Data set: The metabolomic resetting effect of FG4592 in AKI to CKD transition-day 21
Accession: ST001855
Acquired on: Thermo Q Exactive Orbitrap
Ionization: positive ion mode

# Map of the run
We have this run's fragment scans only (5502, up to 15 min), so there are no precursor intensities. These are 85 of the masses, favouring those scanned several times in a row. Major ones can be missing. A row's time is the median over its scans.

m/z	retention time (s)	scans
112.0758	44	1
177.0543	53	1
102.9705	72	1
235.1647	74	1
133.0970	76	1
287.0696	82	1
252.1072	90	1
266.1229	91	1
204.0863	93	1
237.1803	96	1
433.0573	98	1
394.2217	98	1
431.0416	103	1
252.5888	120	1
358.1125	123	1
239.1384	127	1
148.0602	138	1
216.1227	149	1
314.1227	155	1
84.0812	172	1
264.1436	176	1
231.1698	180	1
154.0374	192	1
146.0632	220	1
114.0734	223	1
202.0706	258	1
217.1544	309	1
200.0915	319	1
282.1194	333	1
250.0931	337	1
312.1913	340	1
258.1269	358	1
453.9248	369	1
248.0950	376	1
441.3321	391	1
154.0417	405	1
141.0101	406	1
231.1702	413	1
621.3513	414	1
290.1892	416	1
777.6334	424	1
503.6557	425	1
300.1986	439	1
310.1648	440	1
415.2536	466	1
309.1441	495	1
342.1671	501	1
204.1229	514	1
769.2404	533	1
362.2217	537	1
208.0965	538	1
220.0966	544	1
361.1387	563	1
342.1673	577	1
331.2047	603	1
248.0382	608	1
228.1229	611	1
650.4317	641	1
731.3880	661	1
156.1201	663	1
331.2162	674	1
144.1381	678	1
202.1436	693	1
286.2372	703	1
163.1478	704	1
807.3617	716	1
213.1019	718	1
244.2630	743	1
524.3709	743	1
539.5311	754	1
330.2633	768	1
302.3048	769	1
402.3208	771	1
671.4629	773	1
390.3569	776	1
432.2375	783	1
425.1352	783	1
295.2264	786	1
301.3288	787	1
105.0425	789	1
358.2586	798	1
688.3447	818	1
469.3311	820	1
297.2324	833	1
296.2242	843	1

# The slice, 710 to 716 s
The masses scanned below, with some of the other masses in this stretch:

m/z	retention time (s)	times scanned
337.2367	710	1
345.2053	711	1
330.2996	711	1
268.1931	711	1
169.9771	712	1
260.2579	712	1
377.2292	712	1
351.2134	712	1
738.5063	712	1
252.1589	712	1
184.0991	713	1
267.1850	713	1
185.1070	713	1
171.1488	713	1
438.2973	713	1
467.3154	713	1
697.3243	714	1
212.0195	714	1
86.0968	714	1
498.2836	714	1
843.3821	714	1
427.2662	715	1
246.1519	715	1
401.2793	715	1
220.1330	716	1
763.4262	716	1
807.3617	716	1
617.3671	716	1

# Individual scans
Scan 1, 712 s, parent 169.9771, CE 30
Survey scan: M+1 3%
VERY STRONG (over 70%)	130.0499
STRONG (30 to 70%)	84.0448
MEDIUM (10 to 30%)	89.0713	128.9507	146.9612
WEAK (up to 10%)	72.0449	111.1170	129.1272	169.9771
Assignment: Probably not a sample metabolite as such: iron adduct ion, FeC4H6N2O2+.

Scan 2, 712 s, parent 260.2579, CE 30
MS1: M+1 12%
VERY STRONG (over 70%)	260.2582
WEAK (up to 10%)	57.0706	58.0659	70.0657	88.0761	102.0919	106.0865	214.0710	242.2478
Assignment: Ion formula C15H34NO2+; adduct and structure open. Likely class: Fatty Acyls.
Fragment ions: 260.2582: C15H34NO2+ precursor | 242.2478: C15H32NO+ (loss of H2O) | 57.0706: C4H9+

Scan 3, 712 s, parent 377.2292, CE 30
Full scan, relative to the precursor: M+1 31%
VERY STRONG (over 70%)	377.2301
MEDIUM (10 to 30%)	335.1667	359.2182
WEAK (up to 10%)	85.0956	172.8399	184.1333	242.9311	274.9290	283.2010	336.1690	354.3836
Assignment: C20H34NaO5+; most likely C20H34O5 as [M+Na]+. No structure assigned.

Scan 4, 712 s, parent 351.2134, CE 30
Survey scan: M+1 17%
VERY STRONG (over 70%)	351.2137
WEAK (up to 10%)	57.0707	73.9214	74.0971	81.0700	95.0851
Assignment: A weak lead: FA 18:2;O3, C18H32O5, [M+Na]+. Another ion of the same compound would help confirm this.
Fragment ions: 351.2137: C18H32NaO5+ precursor | 95.0851: C7H11+ | 81.0700: C6H9+ | 57.0707: C4H9+

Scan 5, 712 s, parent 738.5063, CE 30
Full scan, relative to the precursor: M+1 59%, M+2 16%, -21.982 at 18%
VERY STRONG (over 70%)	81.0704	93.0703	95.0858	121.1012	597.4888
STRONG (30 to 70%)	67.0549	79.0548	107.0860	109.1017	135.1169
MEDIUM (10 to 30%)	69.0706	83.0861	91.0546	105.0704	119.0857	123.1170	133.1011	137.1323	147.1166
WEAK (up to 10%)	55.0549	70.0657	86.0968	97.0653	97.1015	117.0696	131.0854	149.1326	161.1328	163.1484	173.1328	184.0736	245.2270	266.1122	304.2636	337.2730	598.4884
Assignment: Ion formula C41H73NO8P+; adduct and structure open.
Fragment ions: 597.4888: C39H65O4+ | 337.2730: C21H37O3+ | 304.2636: C20H34NO+ | 245.2270: C18H29+ | 184.0736: C5H15NO4P+ | 173.1328: C13H17+ | 163.1484: C12H19+ | 161.1328: C12H17+ | 149.1326: C11H17+ | 147.1166: C11H15+ | 137.1323: C10H17+ | 135.1169: C10H15+ | 133.1011: C10H13+ | 131.0854: C10H11+ | 123.1170: C9H15+ | 121.1012: C9H13+ | 119.0857: C9H11+ | 117.0696: C9H9+ | 109.1017: C8H13+ | 107.0860: C8H11+ | 105.0704: C8H9+ | 97.1015: C7H13+ | 97.0653: C6H9O+ | 95.0858: C7H11+ | 93.0703: C7H9+ | 91.0546: C7H7+ | 86.0968: C5H12N+ | 83.0861: C6H11+ | 81.0704: C6H9+ | 79.0548: C6H7+ | 70.0657: C4H8N+ | 69.0706: C5H9+ | 67.0549: C5H7+ | 55.0549: C4H7+

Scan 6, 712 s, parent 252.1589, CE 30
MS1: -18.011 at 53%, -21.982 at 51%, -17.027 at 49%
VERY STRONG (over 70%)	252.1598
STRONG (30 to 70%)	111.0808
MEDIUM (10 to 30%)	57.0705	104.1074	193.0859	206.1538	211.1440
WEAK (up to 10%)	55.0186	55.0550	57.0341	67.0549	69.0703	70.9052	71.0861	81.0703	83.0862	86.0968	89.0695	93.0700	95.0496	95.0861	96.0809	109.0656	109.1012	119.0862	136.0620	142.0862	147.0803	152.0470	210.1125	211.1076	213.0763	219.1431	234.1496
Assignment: Ion formula C14H22NO3+; adduct and structure open.
Fragment ions: 252.1598: C14H22NO3+ precursor | 234.1496: C14H20NO2+ (loss of H2O) | 210.1125: C11H16NO3+ (loss of C3H6) | 206.1538: C13H20NO+ (loss of CH2O2) | 193.0859: C11H13O3+ (loss of C3H9N) | 147.0803: C10H11O+ | 142.0862: C7H12NO2+ | 119.0862: C9H11+ | 111.0808: C7H11O+ | 109.1012: C8H13+ | 109.0656: C7H9O+ | 104.1074: C5H14NO+ | 96.0809: C6H10N+ | 95.0861: C7H11+ | 95.0496: C6H7O+ | 93.0700: C7H9+ | 86.0968: C5H12N+ | 83.0862: C6H11+ | 81.0703: C6H9+ | 71.0861: C5H11+ | 69.0703: C5H9+ | 67.0549: C5H7+ | 57.0705: C4H9+ | 57.0341: C3H5O+ | 55.0550: C4H7+ | 55.0186: C3H3O+

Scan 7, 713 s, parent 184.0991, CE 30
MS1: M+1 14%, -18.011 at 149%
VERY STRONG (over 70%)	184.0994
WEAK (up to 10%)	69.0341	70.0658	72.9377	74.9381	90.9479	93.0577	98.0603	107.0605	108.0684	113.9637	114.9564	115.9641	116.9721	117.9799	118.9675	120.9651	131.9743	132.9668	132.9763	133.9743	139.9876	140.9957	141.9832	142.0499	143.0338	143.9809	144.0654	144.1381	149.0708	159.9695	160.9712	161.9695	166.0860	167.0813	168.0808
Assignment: Fragments with one fitting formula: 107.0605 C6H7N2+, 70.0658 C4H8N+, 69.0341 C4H5O+. No confident formula. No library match.

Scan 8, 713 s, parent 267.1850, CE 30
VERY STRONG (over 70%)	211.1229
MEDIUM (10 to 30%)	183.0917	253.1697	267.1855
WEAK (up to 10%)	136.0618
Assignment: Ion formula C18H23N2+; adduct and structure open.
Fragment ions: 267.1855: C18H23N2+ precursor | 253.1697: C17H21N2+ (loss of CH2) | 211.1229: C14H15N2+ (loss of C4H8) | 183.0917: C12H11N2+ (loss of C6H12)

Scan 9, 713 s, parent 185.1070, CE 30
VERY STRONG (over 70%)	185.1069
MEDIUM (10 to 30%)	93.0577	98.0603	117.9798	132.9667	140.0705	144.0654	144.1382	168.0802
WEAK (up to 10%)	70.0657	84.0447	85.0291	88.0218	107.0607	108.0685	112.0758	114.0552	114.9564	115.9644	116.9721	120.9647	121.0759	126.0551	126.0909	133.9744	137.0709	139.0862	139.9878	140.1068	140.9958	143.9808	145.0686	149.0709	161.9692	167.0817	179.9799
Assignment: Ion formula probably C12H13N2+. This spectrum alone may not be enough to confirm it. The spectrum may be mixed.

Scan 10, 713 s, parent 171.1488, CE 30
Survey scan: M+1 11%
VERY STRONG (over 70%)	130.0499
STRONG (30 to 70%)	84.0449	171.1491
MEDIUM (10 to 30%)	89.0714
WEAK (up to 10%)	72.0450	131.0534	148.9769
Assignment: Ion formula probably C9H19N2O+.

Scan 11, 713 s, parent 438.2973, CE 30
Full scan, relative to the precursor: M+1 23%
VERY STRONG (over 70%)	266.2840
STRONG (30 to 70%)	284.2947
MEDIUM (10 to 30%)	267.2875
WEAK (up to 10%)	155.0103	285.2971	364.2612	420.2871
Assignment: LPE O-16:1, C21H44NO6P, [M+H]+ (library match). Double-bond position and branching are not determined. Belongs to ether lysophosphatidylethanolamine.
Fragment ions: 420.2871: C21H43NO5P+ (loss of H2O) | 364.2612: C18H39NO4P+ (loss of C3H6O2) | 284.2947: C18H38NO+ | 266.2840: C18H36N+ | 155.0103: C3H8O5P+

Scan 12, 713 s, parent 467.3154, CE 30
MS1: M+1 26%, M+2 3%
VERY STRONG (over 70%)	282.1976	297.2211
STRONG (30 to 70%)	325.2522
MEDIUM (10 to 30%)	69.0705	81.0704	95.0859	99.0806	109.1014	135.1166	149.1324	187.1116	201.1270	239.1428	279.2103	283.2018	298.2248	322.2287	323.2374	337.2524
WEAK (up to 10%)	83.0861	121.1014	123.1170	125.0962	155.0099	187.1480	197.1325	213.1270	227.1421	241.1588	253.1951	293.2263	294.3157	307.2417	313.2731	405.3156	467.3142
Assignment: Ion formula probably C30H43O4+. Another ion of the same compound would help confirm this.
Fragment ions: 467.3142: C30H43O4+ precursor | 405.3156: C29H41O+ (loss of CH2O3) | 337.2524: C24H33O+ | 325.2522: C23H33O+ | 323.2374: C23H31O+ | 322.2287: C23H30O+• | 313.2731: C19H37O3+ | 307.2417: C23H31+ | 297.2211: C21H29O+ | 293.2263: C22H29+ | 282.1976: C20H26O+• | 279.2103: C21H27+ | 253.1951: C19H25+ | 241.1588: C17H21O+ | 239.1428: C17H19O+ | 213.1270: C15H17O+ | 201.1270: C14H17O+ | 197.1325: C15H17+ | 187.1480: C14H19+ | 187.1116: C13H15O+ | 149.1324: C11H17+ | 135.1166: C10H15+ | 125.0962: C8H13O+ | 123.1170: C9H15+ | 121.1014: C9H13+ | 109.1014: C8H13+ | 99.0806: C6H11O+ | 95.0859: C7H11+ | 83.0861: C6H11+ | 81.0704: C6H9+ | 69.0705: C5H9+

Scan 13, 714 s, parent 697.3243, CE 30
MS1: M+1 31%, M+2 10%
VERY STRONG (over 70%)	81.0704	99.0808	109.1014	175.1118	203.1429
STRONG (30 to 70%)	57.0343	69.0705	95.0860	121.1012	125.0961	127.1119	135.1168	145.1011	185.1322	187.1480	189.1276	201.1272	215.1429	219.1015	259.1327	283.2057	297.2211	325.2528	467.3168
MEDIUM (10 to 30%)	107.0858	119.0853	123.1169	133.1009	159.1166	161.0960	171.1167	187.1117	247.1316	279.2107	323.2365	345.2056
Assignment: Fragments with one fitting formula: 171.1167 C13H15+, 159.1166 C12H15+, 145.1011 C11H13+, 135.1168 C10H15+, 133.1009 C10H13+, 127.1119 C8H15O+, 125.0961 C8H13O+, 123.1169 C9H15+, 121.1012 C9H13+, 119.0853 C9H11+, 109.1014 C8H13+, 107.0858 C8H11+, 99.0808 C6H11O+, 95.0860 C7H11+, 81.0704 C6H9+, 69.0705 C5H9+. Candidate ion formulas, none certain: C31H53O17+ 0.44; C35H53O12S+ 0.18. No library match.

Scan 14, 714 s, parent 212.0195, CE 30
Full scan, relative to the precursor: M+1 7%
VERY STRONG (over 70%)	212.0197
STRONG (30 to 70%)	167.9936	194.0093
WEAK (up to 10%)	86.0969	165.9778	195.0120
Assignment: Likely 2-(1,3-benzothiazol-2-ylsulfanyl)ethanol, OCCSc1nc2ccccc2s1 (C9H9NOS2, [M+H]+).
Chance of each structure for C9H9NOS2 [M+H]+: 2-(1,3-benzothiazol-2-ylsulfanyl)ethanol, OCCSc1nc2ccccc2s1, p=79% | other, p=21%
Fragment ions: 212.0197: C9H10NOS2+ precursor | 194.0093: C9H8NS2+ (loss of H2O) | 167.9936: C7H6NS2+ (loss of C2H4O) | 165.9778: C7H4NS2+ (loss of C2H6O)

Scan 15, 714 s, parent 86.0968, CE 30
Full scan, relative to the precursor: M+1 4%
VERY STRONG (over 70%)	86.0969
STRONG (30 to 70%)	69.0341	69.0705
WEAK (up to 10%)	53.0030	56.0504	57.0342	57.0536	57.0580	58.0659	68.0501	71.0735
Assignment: C5H12N+; most likely C5H11N as [M+H]+. No structure assigned.

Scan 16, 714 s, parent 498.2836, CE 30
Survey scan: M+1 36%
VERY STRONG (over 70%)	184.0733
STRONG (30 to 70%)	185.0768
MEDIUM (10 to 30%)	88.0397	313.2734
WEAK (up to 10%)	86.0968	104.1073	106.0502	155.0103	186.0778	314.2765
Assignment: A weak lead: LPS 16:0, C22H44NO9P, [M+H]+.
Fragment ions: 313.2734: C19H37O3+ | 184.0733: C5H15NO4P+ | 155.0103: C3H8O5P+ | 106.0502: C3H8NO3+ | 104.1073: C5H14NO+ | 88.0397: C3H6NO2+ | 86.0968: C5H12N+

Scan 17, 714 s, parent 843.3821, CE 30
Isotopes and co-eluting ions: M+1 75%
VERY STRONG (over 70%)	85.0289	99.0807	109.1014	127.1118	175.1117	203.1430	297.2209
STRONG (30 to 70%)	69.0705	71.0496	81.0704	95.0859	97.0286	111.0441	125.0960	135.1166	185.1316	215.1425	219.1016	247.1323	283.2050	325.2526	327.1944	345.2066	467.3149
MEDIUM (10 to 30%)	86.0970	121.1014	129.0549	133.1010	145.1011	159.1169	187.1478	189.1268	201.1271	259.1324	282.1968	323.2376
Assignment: Fragments with one fitting formula: 159.1169 C12H15+, 145.1011 C11H13+, 135.1166 C10H15+, 133.1010 C10H13+, 129.0549 C6H9O3+, 127.1118 C8H15O+, 125.0960 C8H13O+, 121.1014 C9H13+, 111.0441 C6H7O2+, 109.1014 C8H13+, 99.0807 C6H11O+, 97.0286 C5H5O2+, 95.0859 C7H11+, 86.0970 C5H12N+, 85.0289 C4H5O2+, 81.0704 C6H9+, 71.0496 C4H7O+, 69.0705 C5H9+. No confident formula. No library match.

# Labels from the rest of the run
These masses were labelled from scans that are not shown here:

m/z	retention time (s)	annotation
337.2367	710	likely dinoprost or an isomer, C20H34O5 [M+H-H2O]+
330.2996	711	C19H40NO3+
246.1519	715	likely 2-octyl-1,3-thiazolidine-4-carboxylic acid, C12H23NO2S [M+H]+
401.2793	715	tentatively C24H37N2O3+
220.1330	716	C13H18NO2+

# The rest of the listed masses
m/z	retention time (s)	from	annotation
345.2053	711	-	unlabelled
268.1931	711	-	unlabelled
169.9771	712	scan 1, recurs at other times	probably an iron adduct ion (perhaps background, or a peak's tail)
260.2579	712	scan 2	C15H34NO2+
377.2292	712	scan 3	probably C20H34O5 [M+Na]+
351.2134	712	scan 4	tentatively FA 18:2;O3, C18H32O5 [M+Na]+
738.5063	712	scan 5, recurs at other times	C41H73NO8P+ (perhaps background, or a peak's tail)
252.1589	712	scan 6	C14H22NO3+
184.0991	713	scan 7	unlabelled
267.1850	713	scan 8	C18H23N2+
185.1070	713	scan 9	tentatively C12H13N2+ (the spectrum may be mixed)
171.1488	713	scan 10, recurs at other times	tentatively C9H19N2O+ (perhaps background, or a peak's tail)
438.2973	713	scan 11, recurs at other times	putatively LPE O-16:1, C21H44NO6P [M+H]+ (perhaps background, or a peak's tail)
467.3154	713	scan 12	tentatively C30H43O4+
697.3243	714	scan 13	unlabelled
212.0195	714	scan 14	likely 2-(1,3-benzothiazol-2-ylsulfanyl)ethanol, C9H9NOS2 [M+H]+, usually a lab contaminant
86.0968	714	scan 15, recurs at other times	probably C5H11N [M+H]+ (perhaps background, or a peak's tail)
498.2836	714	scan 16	tentatively LPS 16:0, C22H44NO9P [M+H]+
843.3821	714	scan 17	unlabelled
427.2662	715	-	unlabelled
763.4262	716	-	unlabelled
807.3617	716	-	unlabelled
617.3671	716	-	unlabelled